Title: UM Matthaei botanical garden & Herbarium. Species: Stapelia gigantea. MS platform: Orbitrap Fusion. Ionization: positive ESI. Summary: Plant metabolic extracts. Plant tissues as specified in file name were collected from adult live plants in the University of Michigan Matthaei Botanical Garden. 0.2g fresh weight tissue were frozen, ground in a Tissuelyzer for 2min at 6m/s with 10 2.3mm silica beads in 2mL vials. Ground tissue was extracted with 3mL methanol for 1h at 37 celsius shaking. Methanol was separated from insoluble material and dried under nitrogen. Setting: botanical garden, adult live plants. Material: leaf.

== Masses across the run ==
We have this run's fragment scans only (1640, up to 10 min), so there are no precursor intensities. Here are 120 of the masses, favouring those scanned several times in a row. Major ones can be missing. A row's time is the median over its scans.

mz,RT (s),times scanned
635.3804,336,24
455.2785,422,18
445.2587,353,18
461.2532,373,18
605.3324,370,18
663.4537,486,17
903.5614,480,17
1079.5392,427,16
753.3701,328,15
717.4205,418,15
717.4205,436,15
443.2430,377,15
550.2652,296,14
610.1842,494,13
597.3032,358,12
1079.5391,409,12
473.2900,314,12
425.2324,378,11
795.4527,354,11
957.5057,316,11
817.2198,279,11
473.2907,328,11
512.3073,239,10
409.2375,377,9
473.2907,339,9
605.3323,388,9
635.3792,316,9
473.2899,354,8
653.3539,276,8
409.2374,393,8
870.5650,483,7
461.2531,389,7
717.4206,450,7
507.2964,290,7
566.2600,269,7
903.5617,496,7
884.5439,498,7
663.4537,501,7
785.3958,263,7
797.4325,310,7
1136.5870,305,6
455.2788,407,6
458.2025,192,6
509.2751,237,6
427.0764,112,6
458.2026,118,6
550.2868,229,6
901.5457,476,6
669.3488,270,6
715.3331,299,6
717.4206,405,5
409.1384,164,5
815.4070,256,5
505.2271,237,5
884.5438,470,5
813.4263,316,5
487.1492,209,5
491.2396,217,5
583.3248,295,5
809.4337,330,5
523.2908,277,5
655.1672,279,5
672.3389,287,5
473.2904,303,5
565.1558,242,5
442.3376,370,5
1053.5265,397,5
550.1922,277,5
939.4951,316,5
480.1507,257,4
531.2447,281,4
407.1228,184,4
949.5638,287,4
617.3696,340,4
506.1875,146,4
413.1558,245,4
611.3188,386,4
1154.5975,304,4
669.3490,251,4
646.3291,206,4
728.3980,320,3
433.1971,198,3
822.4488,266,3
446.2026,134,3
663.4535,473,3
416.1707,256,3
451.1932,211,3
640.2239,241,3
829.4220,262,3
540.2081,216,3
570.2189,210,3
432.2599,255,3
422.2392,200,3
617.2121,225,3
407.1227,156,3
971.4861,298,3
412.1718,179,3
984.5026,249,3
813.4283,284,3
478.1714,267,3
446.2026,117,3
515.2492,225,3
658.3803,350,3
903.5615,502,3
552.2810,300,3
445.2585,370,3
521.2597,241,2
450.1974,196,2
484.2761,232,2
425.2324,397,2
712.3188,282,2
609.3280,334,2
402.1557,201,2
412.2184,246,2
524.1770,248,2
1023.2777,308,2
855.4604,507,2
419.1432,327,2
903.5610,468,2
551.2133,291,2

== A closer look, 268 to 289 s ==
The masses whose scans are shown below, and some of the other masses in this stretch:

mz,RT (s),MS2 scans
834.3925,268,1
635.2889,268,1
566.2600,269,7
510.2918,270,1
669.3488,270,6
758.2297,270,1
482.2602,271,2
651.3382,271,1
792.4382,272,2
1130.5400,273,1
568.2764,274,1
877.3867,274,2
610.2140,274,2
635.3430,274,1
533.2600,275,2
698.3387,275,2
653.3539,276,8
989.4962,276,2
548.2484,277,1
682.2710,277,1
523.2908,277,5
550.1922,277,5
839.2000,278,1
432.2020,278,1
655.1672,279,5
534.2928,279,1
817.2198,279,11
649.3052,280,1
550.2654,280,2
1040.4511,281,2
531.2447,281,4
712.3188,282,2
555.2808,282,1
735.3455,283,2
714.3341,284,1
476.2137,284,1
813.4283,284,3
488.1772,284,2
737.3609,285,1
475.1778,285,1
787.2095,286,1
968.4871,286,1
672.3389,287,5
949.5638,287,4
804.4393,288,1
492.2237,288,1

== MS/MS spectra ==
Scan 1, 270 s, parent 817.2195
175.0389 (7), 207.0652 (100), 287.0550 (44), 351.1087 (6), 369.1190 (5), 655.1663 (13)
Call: Tentatively COc1cc(C=CC(=O)OCC2OC(Oc3cc(O)c4c(=O)c(OC5OC(CO)C(O)C(O)C5O)c(-c5ccc(O)cc5)oc4c3)C(O)C(O)C2O)cc(OC)c1O or a related isomer (C38H40O20, [M+H]+). Class: Flavonoids.
Structure candidates for C38H40O20 [M+H]+, most likely first:
  COc1cc(C=CC(=O)OCC2OC(Oc3cc(O)c4c(=O)c(OC5OC(CO)C(O)C(O)C5O)c(-c5ccc(O)cc5)oc4c3)C(O)C(O)C2O)cc(OC)c1O: 0.24
  COc1cc(C=CC(=O)OCC2OC(Oc3ccc(-c4oc5cc(O)cc(O)c5c(=O)c4OC4OC(CO)C(O)C(O)C4O)cc3)C(O)C(O)C2O)cc(OC)c1O: 0.13
  COc1cc(C=CC(=O)OC2C(COC3OC(CO)C(O)C(O)C3O)OC(Oc3cc4c(O)cc(=O)cc-4oc3-c3ccc(O)c(O)c3)C(O)C2O)cc(OC)c1O: 0.10
  COc1cc(C=CC(=O)OCC2OC(Oc3c(-c4ccc(O)cc4)oc4cc(OC5OC(CO)C(O)C(O)C5O)cc(O)c4c3=O)C(O)C(O)C2O)cc(OC)c1O: 0.09
  COc1cc(C=CC(=O)OC2C(Oc3c(-c4ccc(OC5OC(CO)C(O)C(O)C5O)cc4)oc4cc(O)cc(O)c4c3=O)OC(CO)C(O)C2O)cc(OC)c1O: 0.05
  other: 0.39
Fragment ions:
  655.1663: C32H31O15+
  369.1190: C17H21O9+
  351.1087: C17H19O8+
  287.0550: C15H11O6+
  207.0652: C11H11O4+
  175.0389: C10H7O3+

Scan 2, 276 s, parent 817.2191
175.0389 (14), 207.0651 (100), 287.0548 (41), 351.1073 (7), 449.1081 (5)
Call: Tentatively COc1cc(C=CC(=O)OCC2OC(Oc3cc(O)c4c(=O)c(OC5OC(CO)C(O)C(O)C5O)c(-c5ccc(O)cc5)oc4c3)C(O)C(O)C2O)cc(OC)c1O or a related isomer (C38H40O20, [M+H]+).
Structure candidates for C38H40O20 [M+H]+, most likely first:
  COc1cc(C=CC(=O)OCC2OC(Oc3cc(O)c4c(=O)c(OC5OC(CO)C(O)C(O)C5O)c(-c5ccc(O)cc5)oc4c3)C(O)C(O)C2O)cc(OC)c1O: 0.24
  COc1cc(C=CC(=O)OCC2OC(Oc3ccc(-c4oc5cc(O)cc(O)c5c(=O)c4OC4OC(CO)C(O)C(O)C4O)cc3)C(O)C(O)C2O)cc(OC)c1O: 0.13
  COc1cc(C=CC(=O)OC2C(COC3OC(CO)C(O)C(O)C3O)OC(Oc3cc4c(O)cc(=O)cc-4oc3-c3ccc(O)c(O)c3)C(O)C2O)cc(OC)c1O: 0.10
  COc1cc(C=CC(=O)OCC2OC(Oc3c(-c4ccc(O)cc4)oc4cc(OC5OC(CO)C(O)C(O)C5O)cc(O)c4c3=O)C(O)C(O)C2O)cc(OC)c1O: 0.09
  COc1cc(C=CC(=O)OC2C(Oc3c(-c4ccc(OC5OC(CO)C(O)C(O)C5O)cc4)oc4cc(O)cc(O)c4c3=O)OC(CO)C(O)C2O)cc(OC)c1O: 0.05
  other: 0.39
Fragment ions:
  449.1081: C21H21O11+
  351.1073: C17H19O8+
  287.0548: C15H11O6+
  207.0651: C11H11O4+
  175.0389: C10H7O3+

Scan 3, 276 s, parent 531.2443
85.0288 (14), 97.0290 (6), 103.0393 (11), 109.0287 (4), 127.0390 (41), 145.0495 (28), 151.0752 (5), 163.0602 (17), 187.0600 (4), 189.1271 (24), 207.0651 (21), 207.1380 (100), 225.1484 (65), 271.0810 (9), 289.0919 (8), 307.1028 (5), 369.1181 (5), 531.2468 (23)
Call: Likely formula C25H38O12 ([M+H]+, ion C25H39O12+).
Fragment ions:
  531.2468: precursor
  369.1181: C17H21O9+
  307.1028: C12H19O9+
  289.0919: C12H17O8+
  271.0810: C12H15O7+
  225.1484: C13H21O3+
  207.1380: C13H19O2+
  207.0651: C11H11O4+
  189.1271: C13H17O+
  187.0600: C8H11O5+
  163.0602: C6H11O5+
  151.0752: C9H11O2+
  145.0495: C6H9O4+
  127.0390: C6H7O3+
  109.0287: C6H5O2+
  103.0393: C4H7O3+
  97.0290: C5H5O2+
  85.0288: C4H5O2+

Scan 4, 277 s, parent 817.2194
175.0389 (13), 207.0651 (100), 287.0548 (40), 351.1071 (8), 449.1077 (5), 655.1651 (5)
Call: Tentatively COc1cc(C=CC(=O)OCC2OC(Oc3cc(O)c4c(=O)c(OC5OC(CO)C(O)C(O)C5O)c(-c5ccc(O)cc5)oc4c3)C(O)C(O)C2O)cc(OC)c1O or a related isomer (C38H40O20, [M+H]+). Class: Flavonoids.
Structure candidates for C38H40O20 [M+H]+, most likely first:
  COc1cc(C=CC(=O)OCC2OC(Oc3cc(O)c4c(=O)c(OC5OC(CO)C(O)C(O)C5O)c(-c5ccc(O)cc5)oc4c3)C(O)C(O)C2O)cc(OC)c1O: 0.24
  COc1cc(C=CC(=O)OCC2OC(Oc3ccc(-c4oc5cc(O)cc(O)c5c(=O)c4OC4OC(CO)C(O)C(O)C4O)cc3)C(O)C(O)C2O)cc(OC)c1O: 0.13
  COc1cc(C=CC(=O)OC2C(COC3OC(CO)C(O)C(O)C3O)OC(Oc3cc4c(O)cc(=O)cc-4oc3-c3ccc(O)c(O)c3)C(O)C2O)cc(OC)c1O: 0.10
  COc1cc(C=CC(=O)OCC2OC(Oc3c(-c4ccc(O)cc4)oc4cc(OC5OC(CO)C(O)C(O)C5O)cc(O)c4c3=O)C(O)C(O)C2O)cc(OC)c1O: 0.09
  COc1cc(C=CC(=O)OC2C(Oc3c(-c4ccc(OC5OC(CO)C(O)C(O)C5O)cc4)oc4cc(O)cc(O)c4c3=O)OC(CO)C(O)C2O)cc(OC)c1O: 0.05
  other: 0.39
Fragment ions:
  655.1651: C32H31O15+
  449.1077: C21H21O11+
  351.1071: C17H19O8+
  287.0548: C15H11O6+
  207.0651: C11H11O4+
  175.0389: C10H7O3+

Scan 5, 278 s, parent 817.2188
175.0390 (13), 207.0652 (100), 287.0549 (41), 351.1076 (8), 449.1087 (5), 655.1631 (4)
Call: Tentatively COc1cc(C=CC(=O)OCC2OC(Oc3cc(O)c4c(=O)c(OC5OC(CO)C(O)C(O)C5O)c(-c5ccc(O)cc5)oc4c3)C(O)C(O)C2O)cc(OC)c1O or a related isomer (C38H40O20, [M+H]+). Class: Flavonoids.
Structure candidates for C38H40O20 [M+H]+, most likely first:
  COc1cc(C=CC(=O)OCC2OC(Oc3cc(O)c4c(=O)c(OC5OC(CO)C(O)C(O)C5O)c(-c5ccc(O)cc5)oc4c3)C(O)C(O)C2O)cc(OC)c1O: 0.24
  COc1cc(C=CC(=O)OCC2OC(Oc3ccc(-c4oc5cc(O)cc(O)c5c(=O)c4OC4OC(CO)C(O)C(O)C4O)cc3)C(O)C(O)C2O)cc(OC)c1O: 0.13
  COc1cc(C=CC(=O)OC2C(COC3OC(CO)C(O)C(O)C3O)OC(Oc3cc4c(O)cc(=O)cc-4oc3-c3ccc(O)c(O)c3)C(O)C2O)cc(OC)c1O: 0.10
  COc1cc(C=CC(=O)OCC2OC(Oc3c(-c4ccc(O)cc4)oc4cc(OC5OC(CO)C(O)C(O)C5O)cc(O)c4c3=O)C(O)C(O)C2O)cc(OC)c1O: 0.09
  COc1cc(C=CC(=O)OC2C(Oc3c(-c4ccc(OC5OC(CO)C(O)C(O)C5O)cc4)oc4cc(O)cc(O)c4c3=O)OC(CO)C(O)C2O)cc(OC)c1O: 0.05
  other: 0.39
Fragment ions:
  655.1631: C32H31O15+
  449.1087: C21H21O11+
  351.1076: C17H19O8+
  287.0549: C15H11O6+
  207.0652: C11H11O4+
  175.0390: C10H7O3+

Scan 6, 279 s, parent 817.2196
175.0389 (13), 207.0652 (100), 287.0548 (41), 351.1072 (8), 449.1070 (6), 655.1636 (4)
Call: Tentatively COc1cc(C=CC(=O)OCC2OC(Oc3cc(O)c4c(=O)c(OC5OC(CO)C(O)C(O)C5O)c(-c5ccc(O)cc5)oc4c3)C(O)C(O)C2O)cc(OC)c1O or a related isomer (C38H40O20, [M+H]+). Class: Flavonoids.
Structure candidates for C38H40O20 [M+H]+, most likely first:
  COc1cc(C=CC(=O)OCC2OC(Oc3cc(O)c4c(=O)c(OC5OC(CO)C(O)C(O)C5O)c(-c5ccc(O)cc5)oc4c3)C(O)C(O)C2O)cc(OC)c1O: 0.24
  COc1cc(C=CC(=O)OCC2OC(Oc3ccc(-c4oc5cc(O)cc(O)c5c(=O)c4OC4OC(CO)C(O)C(O)C4O)cc3)C(O)C(O)C2O)cc(OC)c1O: 0.13
  COc1cc(C=CC(=O)OC2C(COC3OC(CO)C(O)C(O)C3O)OC(Oc3cc4c(O)cc(=O)cc-4oc3-c3ccc(O)c(O)c3)C(O)C2O)cc(OC)c1O: 0.10
  COc1cc(C=CC(=O)OCC2OC(Oc3c(-c4ccc(O)cc4)oc4cc(OC5OC(CO)C(O)C(O)C5O)cc(O)c4c3=O)C(O)C(O)C2O)cc(OC)c1O: 0.09
  COc1cc(C=CC(=O)OC2C(Oc3c(-c4ccc(OC5OC(CO)C(O)C(O)C5O)cc4)oc4cc(O)cc(O)c4c3=O)OC(CO)C(O)C2O)cc(OC)c1O: 0.05
  other: 0.39
Fragment ions:
  655.1636: C32H31O15+
  449.1070: C21H21O11+
  351.1072: C17H19O8+
  287.0548: C15H11O6+
  207.0652: C11H11O4+
  175.0389: C10H7O3+

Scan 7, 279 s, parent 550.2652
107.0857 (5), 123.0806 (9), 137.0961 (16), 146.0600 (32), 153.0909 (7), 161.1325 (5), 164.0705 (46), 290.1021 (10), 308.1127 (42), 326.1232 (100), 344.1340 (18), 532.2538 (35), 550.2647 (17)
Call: Tentative composition C28H40NO10+.
Fragment ions:
  550.2647: precursor
  532.2538: C28H38NO9+ loss of H2O
  344.1340: C15H22NO8+
  326.1232: C15H20NO7+
  308.1127: C15H18NO6+
  290.1021: C15H16NO5+
  164.0705: C9H10NO2+
  161.1325: C12H17+
  153.0909: C9H13O2+
  146.0600: C9H8NO+
  137.0961: C9H13O+
  123.0806: C8H11O+
  107.0857: C8H11+

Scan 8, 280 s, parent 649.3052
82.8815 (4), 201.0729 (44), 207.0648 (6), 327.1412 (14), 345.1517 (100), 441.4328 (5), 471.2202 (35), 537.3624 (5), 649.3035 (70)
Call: Tentative composition C28H50NaO15+.
Structure candidates for C28H50O15 [M+Na]+, most likely first:
  COC(CC(=O)O)C(OC1CC(OC)C(OC2CC(OC)C(OC3OC(C)C(O)C(OC)C3O)C(C)O2)C(C)O1)C(C)O: 0.13
  CCCC(O)C(CC)C(=O)OCC1OC(OC2OC(COC(=O)C(CC)C(O)CCC)C(O)C(O)C2O)C(O)C(O)C1O: 0.09
  other: 0.78
Fragment ions:
  649.3035: precursor
  471.2202: C21H36NaO10+
  345.1517: C14H26NaO8+
  327.1412: C14H24NaO7+
  207.0648: C11H11O4+
  201.0729: C7H14NaO5+

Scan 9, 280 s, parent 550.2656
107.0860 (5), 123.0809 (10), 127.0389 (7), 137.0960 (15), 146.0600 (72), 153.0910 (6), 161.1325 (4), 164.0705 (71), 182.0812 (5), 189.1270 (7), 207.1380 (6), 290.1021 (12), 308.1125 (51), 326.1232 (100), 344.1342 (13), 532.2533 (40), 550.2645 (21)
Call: Tentative composition C28H40NO10+.
Fragment ions:
  550.2645: precursor
  532.2533: C28H38NO9+ loss of H2O
  344.1342: C15H22NO8+
  326.1232: C15H20NO7+
  308.1125: C15H18NO6+
  290.1021: C15H16NO5+
  207.1380: C13H19O2+
  189.1270: C13H17O+
  182.0812: C9H12NO3+
  164.0705: C9H10NO2+
  161.1325: C12H17+
  153.0910: C9H13O2+
  146.0600: C9H8NO+
  137.0960: C9H13O+
  127.0389: C6H7O3+
  123.0809: C8H11O+
  107.0860: C8H11+

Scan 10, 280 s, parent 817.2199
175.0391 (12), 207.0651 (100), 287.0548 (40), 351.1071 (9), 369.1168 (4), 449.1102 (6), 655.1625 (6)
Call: Tentatively COc1cc(C=CC(=O)OCC2OC(Oc3cc(O)c4c(=O)c(OC5OC(CO)C(O)C(O)C5O)c(-c5ccc(O)cc5)oc4c3)C(O)C(O)C2O)cc(OC)c1O or a related isomer (C38H40O20, [M+H]+). Class: Flavonoids.
Structure candidates for C38H40O20 [M+H]+, most likely first:
  COc1cc(C=CC(=O)OCC2OC(Oc3cc(O)c4c(=O)c(OC5OC(CO)C(O)C(O)C5O)c(-c5ccc(O)cc5)oc4c3)C(O)C(O)C2O)cc(OC)c1O: 0.24
  COc1cc(C=CC(=O)OCC2OC(Oc3ccc(-c4oc5cc(O)cc(O)c5c(=O)c4OC4OC(CO)C(O)C(O)C4O)cc3)C(O)C(O)C2O)cc(OC)c1O: 0.13
  COc1cc(C=CC(=O)OC2C(COC3OC(CO)C(O)C(O)C3O)OC(Oc3cc4c(O)cc(=O)cc-4oc3-c3ccc(O)c(O)c3)C(O)C2O)cc(OC)c1O: 0.10
  COc1cc(C=CC(=O)OCC2OC(Oc3c(-c4ccc(O)cc4)oc4cc(OC5OC(CO)C(O)C(O)C5O)cc(O)c4c3=O)C(O)C(O)C2O)cc(OC)c1O: 0.09
  COc1cc(C=CC(=O)OC2C(Oc3c(-c4ccc(OC5OC(CO)C(O)C(O)C5O)cc4)oc4cc(O)cc(O)c4c3=O)OC(CO)C(O)C2O)cc(OC)c1O: 0.05
  other: 0.39
Fragment ions:
  449.1102: C21H21O11+
  369.1168: C17H21O9+
  351.1071: C17H19O8+
  287.0548: C15H11O6+
  207.0651: C11H11O4+
  175.0391: C10H7O3+

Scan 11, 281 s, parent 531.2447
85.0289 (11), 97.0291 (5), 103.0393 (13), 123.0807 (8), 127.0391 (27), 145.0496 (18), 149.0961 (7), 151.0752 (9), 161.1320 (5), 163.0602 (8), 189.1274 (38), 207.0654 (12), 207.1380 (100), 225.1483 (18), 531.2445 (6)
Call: The ion is C25H39O12+.
Fragment ions:
  531.2445: precursor
  225.1483: C13H21O3+
  207.1380: C13H19O2+
  207.0654: C11H11O4+
  189.1274: C13H17O+
  163.0602: C6H11O5+
  161.1320: C12H17+
  151.0752: C9H11O2+
  149.0961: C10H13O+
  145.0496: C6H9O4+
  127.0391: C6H7O3+
  123.0807: C8H11O+
  103.0393: C4H7O3+
  97.0291: C5H5O2+
  85.0289: C4H5O2+

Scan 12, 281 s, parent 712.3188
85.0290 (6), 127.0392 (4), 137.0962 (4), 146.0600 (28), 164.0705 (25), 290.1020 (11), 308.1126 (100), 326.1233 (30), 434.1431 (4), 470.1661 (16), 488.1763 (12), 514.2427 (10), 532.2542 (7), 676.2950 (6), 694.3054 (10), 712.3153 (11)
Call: Candidate ion formulas, none certain: C34H50NO15+, score 0.61; C27H55NO18P+, score 0.23. Assuming C34H50NO15+: assigned product ions: 694.3054 C34H48NO14+, 676.2950 C34H46NO13+, 532.2542 C28H38NO9+, 514.2427 C28H36NO8+, 488.1763 C21H30NO12+, 470.1661 C21H28NO11+, 326.1233 C15H20NO7+, 308.1126 C15H18NO6+, 290.1020 C15H16NO5+, 164.0705 C9H10NO2+, 146.0600 C9H8NO+, 137.0962 C9H13O+, 127.0392 C6H7O3+, 85.0290 C4H5O2+.

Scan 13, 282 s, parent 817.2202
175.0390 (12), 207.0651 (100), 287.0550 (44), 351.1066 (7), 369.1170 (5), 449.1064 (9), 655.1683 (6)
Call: Tentatively COc1cc(C=CC(=O)OCC2OC(Oc3cc(O)c4c(=O)c(OC5OC(CO)C(O)C(O)C5O)c(-c5ccc(O)cc5)oc4c3)C(O)C(O)C2O)cc(OC)c1O or a related isomer (C38H40O20, [M+H]+). Class: Flavonoids.
Structure candidates for C38H40O20 [M+H]+, most likely first:
  COc1cc(C=CC(=O)OCC2OC(Oc3cc(O)c4c(=O)c(OC5OC(CO)C(O)C(O)C5O)c(-c5ccc(O)cc5)oc4c3)C(O)C(O)C2O)cc(OC)c1O: 0.24
  COc1cc(C=CC(=O)OCC2OC(Oc3ccc(-c4oc5cc(O)cc(O)c5c(=O)c4OC4OC(CO)C(O)C(O)C4O)cc3)C(O)C(O)C2O)cc(OC)c1O: 0.13
  COc1cc(C=CC(=O)OC2C(COC3OC(CO)C(O)C(O)C3O)OC(Oc3cc4c(O)cc(=O)cc-4oc3-c3ccc(O)c(O)c3)C(O)C2O)cc(OC)c1O: 0.10
  COc1cc(C=CC(=O)OCC2OC(Oc3c(-c4ccc(O)cc4)oc4cc(OC5OC(CO)C(O)C(O)C5O)cc(O)c4c3=O)C(O)C(O)C2O)cc(OC)c1O: 0.09
  COc1cc(C=CC(=O)OC2C(Oc3c(-c4ccc(OC5OC(CO)C(O)C(O)C5O)cc4)oc4cc(O)cc(O)c4c3=O)OC(CO)C(O)C2O)cc(OC)c1O: 0.05
  other: 0.39
Fragment ions:
  655.1683: C32H31O15+
  449.1064: C21H21O11+
  369.1170: C17H21O9+
  351.1066: C17H19O8+
  287.0550: C15H11O6+
  207.0651: C11H11O4+
  175.0390: C10H7O3+

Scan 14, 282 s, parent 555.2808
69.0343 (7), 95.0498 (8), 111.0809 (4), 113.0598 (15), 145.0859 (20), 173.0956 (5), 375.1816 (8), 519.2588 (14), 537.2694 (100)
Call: Precursor loses H2O to 537.2694, 2 H2O to 519.2588. Candidate ion formulas, none certain: C28H43O11+, score 0.78; C29H39N4O7+, score 0.20. The first would be C28H42O11 as [M+H]+. Assuming C28H43O11+: assigned product ions: 537.2694 C28H41O10+, 519.2588 C28H39O9+, 375.1816 C21H27O6+, 173.0956 C12H13O+, 145.0859 C7H13O3+, 113.0598 C6H9O2+, 111.0809 C7H11O+, 95.0498 C6H7O+, 69.0343 C4H5O+.

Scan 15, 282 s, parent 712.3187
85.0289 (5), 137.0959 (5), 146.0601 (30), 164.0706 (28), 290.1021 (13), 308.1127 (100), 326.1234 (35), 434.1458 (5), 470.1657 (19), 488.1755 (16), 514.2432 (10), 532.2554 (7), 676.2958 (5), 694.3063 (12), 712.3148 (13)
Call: Precursor loses H2O to 694.3063. Candidate ion formulas, none certain: C34H50NO15+, score 0.85. Assuming C34H50NO15+: assigned ions: 694.3063 C34H48NO14+, 676.2958 C34H46NO13+, 532.2554 C28H38NO9+, 514.2432 C28H36NO8+, 488.1755 C21H30NO12+, 470.1657 C21H28NO11+, 434.1458 C21H24NO9+, 326.1234 C15H20NO7+, 308.1127 C15H18NO6+, 290.1021 C15H16NO5+, 164.0706 C9H10NO2+, 146.0601 C9H8NO+, 137.0959 C9H13O+, 85.0289 C4H5O2+.

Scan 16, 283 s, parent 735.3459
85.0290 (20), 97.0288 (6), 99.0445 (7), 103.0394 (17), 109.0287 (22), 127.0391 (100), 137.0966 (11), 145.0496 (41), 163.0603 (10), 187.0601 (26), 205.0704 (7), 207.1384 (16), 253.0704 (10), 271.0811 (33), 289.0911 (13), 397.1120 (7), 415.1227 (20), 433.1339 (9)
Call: By mass alone: 137.0966 C9H13O+, 127.0391 C6H7O3+, 109.0287 C6H5O2+, 103.0394 C4H7O3+, 99.0445 C5H7O2+, 97.0288 C5H5O2+, 85.0290 C4H5O2+. Candidate ion formulas, none certain: C34H55O17+, score 0.40.

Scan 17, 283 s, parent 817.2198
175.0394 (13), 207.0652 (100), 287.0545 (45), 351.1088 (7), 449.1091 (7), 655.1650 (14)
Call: Tentatively COc1cc(C=CC(=O)OCC2OC(Oc3cc(O)c4c(=O)c(OC5OC(CO)C(O)C(O)C5O)c(-c5ccc(O)cc5)oc4c3)C(O)C(O)C2O)cc(OC)c1O or a related isomer (C38H40O20, [M+H]+). Class: Flavonoids.
Structure candidates for C38H40O20 [M+H]+, most likely first:
  COc1cc(C=CC(=O)OCC2OC(Oc3cc(O)c4c(=O)c(OC5OC(CO)C(O)C(O)C5O)c(-c5ccc(O)cc5)oc4c3)C(O)C(O)C2O)cc(OC)c1O: 0.24
  COc1cc(C=CC(=O)OCC2OC(Oc3ccc(-c4oc5cc(O)cc(O)c5c(=O)c4OC4OC(CO)C(O)C(O)C4O)cc3)C(O)C(O)C2O)cc(OC)c1O: 0.13
  COc1cc(C=CC(=O)OC2C(COC3OC(CO)C(O)C(O)C3O)OC(Oc3cc4c(O)cc(=O)cc-4oc3-c3ccc(O)c(O)c3)C(O)C2O)cc(OC)c1O: 0.10
  COc1cc(C=CC(=O)OCC2OC(Oc3c(-c4ccc(O)cc4)oc4cc(OC5OC(CO)C(O)C(O)C5O)cc(O)c4c3=O)C(O)C(O)C2O)cc(OC)c1O: 0.09
  COc1cc(C=CC(=O)OC2C(Oc3c(-c4ccc(OC5OC(CO)C(O)C(O)C5O)cc4)oc4cc(O)cc(O)c4c3=O)OC(CO)C(O)C2O)cc(OC)c1O: 0.05
  other: 0.39
Fragment ions:
  655.1650: C32H31O15+
  449.1091: C21H21O11+
  351.1088: C17H19O8+
  287.0545: C15H11O6+
  207.0652: C11H11O4+
  175.0394: C10H7O3+

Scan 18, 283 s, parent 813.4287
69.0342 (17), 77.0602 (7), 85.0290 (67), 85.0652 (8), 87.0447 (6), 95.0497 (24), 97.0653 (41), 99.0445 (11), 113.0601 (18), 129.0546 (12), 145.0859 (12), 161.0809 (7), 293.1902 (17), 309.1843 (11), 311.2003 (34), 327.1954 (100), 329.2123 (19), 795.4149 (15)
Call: Likely formula C41H64O16 ([M+H]+, ion C41H65O16+).
Fragment ions:
  795.4149: C41H63O15+ loss of H2O
  329.2123: C21H29O3+
  327.1954: C21H27O3+
  311.2003: C21H27O2+
  309.1843: C21H25O2+
  293.1902: C21H25O+
  161.0809: C7H13O4+
  145.0859: C7H13O3+
  129.0546: C6H9O3+
  113.0601: C6H9O2+
  99.0445: C5H7O2+
  97.0653: C6H9O+
  95.0497: C6H7O+
  87.0447: C4H7O2+
  85.0652: C5H9O+
  85.0290: C4H5O2+
  77.0602: C3H9O2+
  69.0342: C4H5O+

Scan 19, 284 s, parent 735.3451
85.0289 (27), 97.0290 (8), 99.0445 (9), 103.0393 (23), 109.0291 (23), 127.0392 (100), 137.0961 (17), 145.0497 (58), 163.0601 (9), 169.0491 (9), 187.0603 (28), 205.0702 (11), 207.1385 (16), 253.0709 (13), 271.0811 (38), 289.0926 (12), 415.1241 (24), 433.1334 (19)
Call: Candidate ion formulas, none certain: C34H55O17+, score 0.62. The first would be C34H54O17 as [M+H]+. Assuming C34H55O17+: assigned product ions: 433.1334 C18H25O12+, 415.1241 C18H23O11+, 289.0926 C12H17O8+, 271.0811 C12H15O7+, 253.0709 C12H13O6+, 207.1385 C13H19O2+, 205.0702 C8H13O6+, 187.0603 C8H11O5+, 169.0491 C8H9O4+, 163.0601 C6H11O5+, 145.0497 C6H9O4+, 137.0961 C9H13O+, 127.0392 C6H7O3+, 109.0291 C6H5O2+, 103.0393 C4H7O3+, 99.0445 C5H7O2+, 97.0290 C5H5O2+, 85.0289 C4H5O2+.

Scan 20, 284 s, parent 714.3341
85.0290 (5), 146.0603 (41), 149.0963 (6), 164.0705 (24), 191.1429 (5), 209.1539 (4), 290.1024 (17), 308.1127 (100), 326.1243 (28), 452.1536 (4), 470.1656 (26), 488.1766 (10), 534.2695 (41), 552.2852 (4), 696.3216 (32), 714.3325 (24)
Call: Precursor loses C6H12O6 to 534.2695. Candidate ion formulas, none certain: C34H52NO15+, score 0.81. Assuming C34H52NO15+: fragment formulas: 696.3216 C34H50NO14+, 534.2695 C28H40NO9+, 488.1766 C21H30NO12+, 470.1656 C21H28NO11+, 326.1243 C15H20NO7+, 308.1127 C15H18NO6+, 290.1024 C15H16NO5+, 209.1539 C13H21O2+, 191.1429 C13H19O+, 164.0705 C9H10NO2+, 149.0963 C10H13O+, 146.0603 C9H8NO+, 85.0290 C4H5O2+.

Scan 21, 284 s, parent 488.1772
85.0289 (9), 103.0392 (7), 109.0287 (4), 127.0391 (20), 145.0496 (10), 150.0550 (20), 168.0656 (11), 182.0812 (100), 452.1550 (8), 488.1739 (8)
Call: Likely formula C21H29NO12 ([M+H]+, ion C21H30NO12+).
Fragment ions:
  488.1739: precursor
  452.1550: C21H26NO10+ loss of 2 H2O
  182.0812: C9H12NO3+
  168.0656: C8H10NO3+
  150.0550: C8H8NO2+
  145.0496: C6H9O4+
  127.0391: C6H7O3+
  109.0287: C6H5O2+
  103.0392: C4H7O3+
  85.0289: C4H5O2+

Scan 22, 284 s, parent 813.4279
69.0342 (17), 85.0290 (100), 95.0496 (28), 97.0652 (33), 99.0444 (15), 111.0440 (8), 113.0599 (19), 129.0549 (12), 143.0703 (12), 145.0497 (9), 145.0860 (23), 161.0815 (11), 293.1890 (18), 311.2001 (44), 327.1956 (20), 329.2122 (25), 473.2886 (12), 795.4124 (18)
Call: Likely formula C41H64O16 ([M+H]+, ion C41H65O16+).
Fragment ions:
  473.2886: C28H41O6+
  329.2122: C21H29O3+
  327.1956: C21H27O3+
  311.2001: C21H27O2+
  293.1890: C21H25O+
  161.0815: C7H13O4+
  145.0860: C7H13O3+
  145.0497: C6H9O4+
  143.0703: C7H11O3+
  129.0549: C6H9O3+
  113.0599: C6H9O2+
  111.0440: C6H7O2+
  99.0444: C5H7O2+
  97.0652: C6H9O+
  95.0496: C6H7O+
  85.0290: C4H5O2+
  69.0342: C4H5O+

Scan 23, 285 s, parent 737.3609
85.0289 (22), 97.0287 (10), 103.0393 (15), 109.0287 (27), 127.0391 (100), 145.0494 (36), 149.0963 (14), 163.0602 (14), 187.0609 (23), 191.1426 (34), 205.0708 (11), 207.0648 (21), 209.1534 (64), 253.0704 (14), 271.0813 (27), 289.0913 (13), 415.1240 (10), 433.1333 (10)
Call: Candidate ion formulas, none certain: C34H57O17+, score 0.55. The first would be C34H56O17 as [M+H]+. Assuming C34H57O17+: peaks explained: 433.1333 C18H25O12+, 415.1240 C18H23O11+, 289.0913 C12H17O8+, 271.0813 C12H15O7+, 253.0704 C12H13O6+, 209.1534 C13H21O2+, 207.0648 C11H11O4+, 205.0708 C8H13O6+, 191.1426 C13H19O+, 187.0609 C8H11O5+, 163.0602 C6H11O5+, 149.0963 C10H13O+, 145.0494 C6H9O4+, 127.0391 C6H7O3+, 109.0287 C6H5O2+, 103.0393 C4H7O3+, 97.0287 C5H5O2+, 85.0289 C4H5O2+.

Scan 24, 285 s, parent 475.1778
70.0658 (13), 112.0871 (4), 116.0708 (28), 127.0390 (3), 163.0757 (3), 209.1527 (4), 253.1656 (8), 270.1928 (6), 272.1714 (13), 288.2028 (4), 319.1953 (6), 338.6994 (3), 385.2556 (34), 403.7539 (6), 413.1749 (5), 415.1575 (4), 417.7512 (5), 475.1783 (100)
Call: Precursor loses C2H4O2 to 415.1575. By mass alone: 127.0390 C6H7O3+, 116.0708 C5H10NO2+, 112.0871 C5H10N3+, 70.0658 C4H8N+.

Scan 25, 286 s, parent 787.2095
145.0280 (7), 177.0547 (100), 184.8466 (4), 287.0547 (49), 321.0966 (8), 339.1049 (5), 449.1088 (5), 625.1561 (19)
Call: Likely formula C37H38O19 ([M+H]+, ion C37H39O19+). Class: Flavonoids.
Structure candidates for C37H38O19 [M+H]+, most likely first:
  COc1cc(C=CC(=O)OCC2OC(OC3C(Oc4c(-c5ccc(O)cc5)oc5cc(O)cc(O)c5c4=O)OC(CO)C(O)C3O)C(O)C(O)C2O)ccc1O: 0.09
  COc1cc(C=CC(=O)OCC2OC(Oc3c(-c4ccc(O)cc4)oc4cc(OC5OC(CO)C(O)C(O)C5O)cc(O)c4c3=O)C(O)C(O)C2O)ccc1O: 0.05
  COc1cc(C=CC(=O)OC2C(Oc3cc(O)c4c(=O)c(OC5OC(CO)C(O)C(O)C5O)c(-c5ccc(O)cc5)oc4c3)OC(CO)C(O)C2O)ccc1O: 0.05
  Allivictoside F, COc1cc(C=CC(=O)OC2C(Oc3c(-c4ccc(O)cc4)oc4cc(OC5OC(CO)C(O)C(O)C5O)cc(O)c4c3=O)OC(CO)C(O)C2O)ccc1O: 0.04
  other: 0.77
Fragment ions:
  625.1561: C31H29O14+
  449.1088: C21H21O11+
  321.0966: C16H17O7+
  287.0547: C15H11O6+
  177.0547: C10H9O3+
  145.0280: C9H5O2+

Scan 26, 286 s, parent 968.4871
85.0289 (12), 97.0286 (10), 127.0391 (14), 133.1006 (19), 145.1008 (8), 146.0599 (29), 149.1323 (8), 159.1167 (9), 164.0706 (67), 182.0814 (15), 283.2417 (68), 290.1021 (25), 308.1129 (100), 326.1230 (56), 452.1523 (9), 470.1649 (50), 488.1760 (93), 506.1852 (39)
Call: By mass alone: 159.1167 C12H15+, 149.1323 C11H17+, 145.1008 C11H13+, 133.1006 C10H13+, 127.0391 C6H7O3+, 97.0286 C5H5O2+, 85.0289 C4H5O2+.

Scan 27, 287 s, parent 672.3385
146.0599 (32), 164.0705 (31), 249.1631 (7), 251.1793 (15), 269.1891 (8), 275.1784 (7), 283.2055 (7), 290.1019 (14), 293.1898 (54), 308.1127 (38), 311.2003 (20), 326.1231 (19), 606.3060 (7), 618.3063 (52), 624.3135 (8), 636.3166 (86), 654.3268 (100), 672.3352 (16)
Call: Precursor loses H2O to 654.3268, 2 H2O to 636.3166, 3 H2O to 618.3063. Candidate ion formulas, none certain: C36H50NO11+, score 0.85. The first would be C36H49NO11 as [M+H]+. Assuming C36H50NO11+: fragments: 654.3268 C36H48NO10+, 636.3166 C36H46NO9+, 618.3063 C36H44NO8+, 606.3060 C35H44NO8+, 326.1231 C15H20NO7+, 311.2003 C21H27O2+, 308.1127 C15H18NO6+, 293.1898 C21H25O+, 290.1019 C15H16NO5+, 283.2055 C20H27O+, 275.1784 C21H23+, 269.1891 C19H25O+, 251.1793 C19H23+, 249.1631 C19H21+, 164.0705 C9H10NO2+, 146.0599 C9H8NO+.

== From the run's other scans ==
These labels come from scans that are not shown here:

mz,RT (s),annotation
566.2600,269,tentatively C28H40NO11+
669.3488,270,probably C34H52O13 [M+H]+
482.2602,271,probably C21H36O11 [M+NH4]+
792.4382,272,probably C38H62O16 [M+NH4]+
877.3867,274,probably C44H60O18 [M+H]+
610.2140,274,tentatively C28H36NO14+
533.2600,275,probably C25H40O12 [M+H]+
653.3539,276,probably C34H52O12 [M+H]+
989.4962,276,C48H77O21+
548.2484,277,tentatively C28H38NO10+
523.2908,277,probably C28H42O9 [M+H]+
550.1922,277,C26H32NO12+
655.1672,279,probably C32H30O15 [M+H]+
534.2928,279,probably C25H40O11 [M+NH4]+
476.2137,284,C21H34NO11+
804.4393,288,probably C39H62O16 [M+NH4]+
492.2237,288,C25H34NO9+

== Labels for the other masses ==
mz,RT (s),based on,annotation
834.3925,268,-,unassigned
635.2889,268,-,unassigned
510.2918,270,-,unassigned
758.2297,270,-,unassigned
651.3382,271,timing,probably [M+H-H2O]+ of the molecule that gives 669.3488 (C34H52O13)
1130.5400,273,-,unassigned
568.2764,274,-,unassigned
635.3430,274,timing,probably [M+H-H2O]+ of the molecule that gives 653.3539 (C34H52O12)
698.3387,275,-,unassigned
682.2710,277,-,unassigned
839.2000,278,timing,probably [M+Na]+ of the molecule that gives 817.2198 (C38H40O20)
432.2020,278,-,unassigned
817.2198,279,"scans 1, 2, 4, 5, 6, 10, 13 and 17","tentatively COc1cc(C=CC(=O)OCC2OC(Oc3cc(O)c4c(=O)c(OC5OC(CO)C(O)C(O)C5O)c(-c5ccc(O)cc5)oc4c3)C(O)C(O)C2O)cc(OC)c1O or an isomer, C38H40O20 [M+H]+"
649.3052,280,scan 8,tentatively C28H50NaO15+
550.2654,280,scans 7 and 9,tentatively C28H40NO10+
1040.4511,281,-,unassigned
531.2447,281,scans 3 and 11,probably C25H38O12 [M+H]+
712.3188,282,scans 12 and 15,unassigned
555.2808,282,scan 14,unassigned
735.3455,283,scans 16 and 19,unassigned
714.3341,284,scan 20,unassigned
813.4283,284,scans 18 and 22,probably C41H64O16 [M+H]+
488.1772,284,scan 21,probably C21H29NO12 [M+H]+
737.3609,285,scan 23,unassigned
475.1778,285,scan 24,unassigned
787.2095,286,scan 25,probably C37H38O19 [M+H]+
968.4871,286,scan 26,unassigned
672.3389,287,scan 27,unassigned
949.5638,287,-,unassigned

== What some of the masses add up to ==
- At 270 s, 2 masses probably come from one molecule, C34H52O13: 669.3488 [M+H]+ and 651.3382 [M+H-H2O]+.
- At 276 s, 2 masses probably come from one molecule, C34H52O12: 653.3539 [M+H]+ and 635.3430 [M+H-H2O]+.
- At 279 s, 2 masses probably come from one molecule, tentatively COc1cc(C=CC(=O)OCC2OC(Oc3cc(O)c4c(=O)c(OC5OC(CO)C(O)C(O)C5O)c(-c5ccc(O)cc5)oc4c3)C(O)C(O)C2O)cc(OC)c1O or an isomer (C38H40O20): 817.2198 [M+H]+ and 839.2000 [M+Na]+.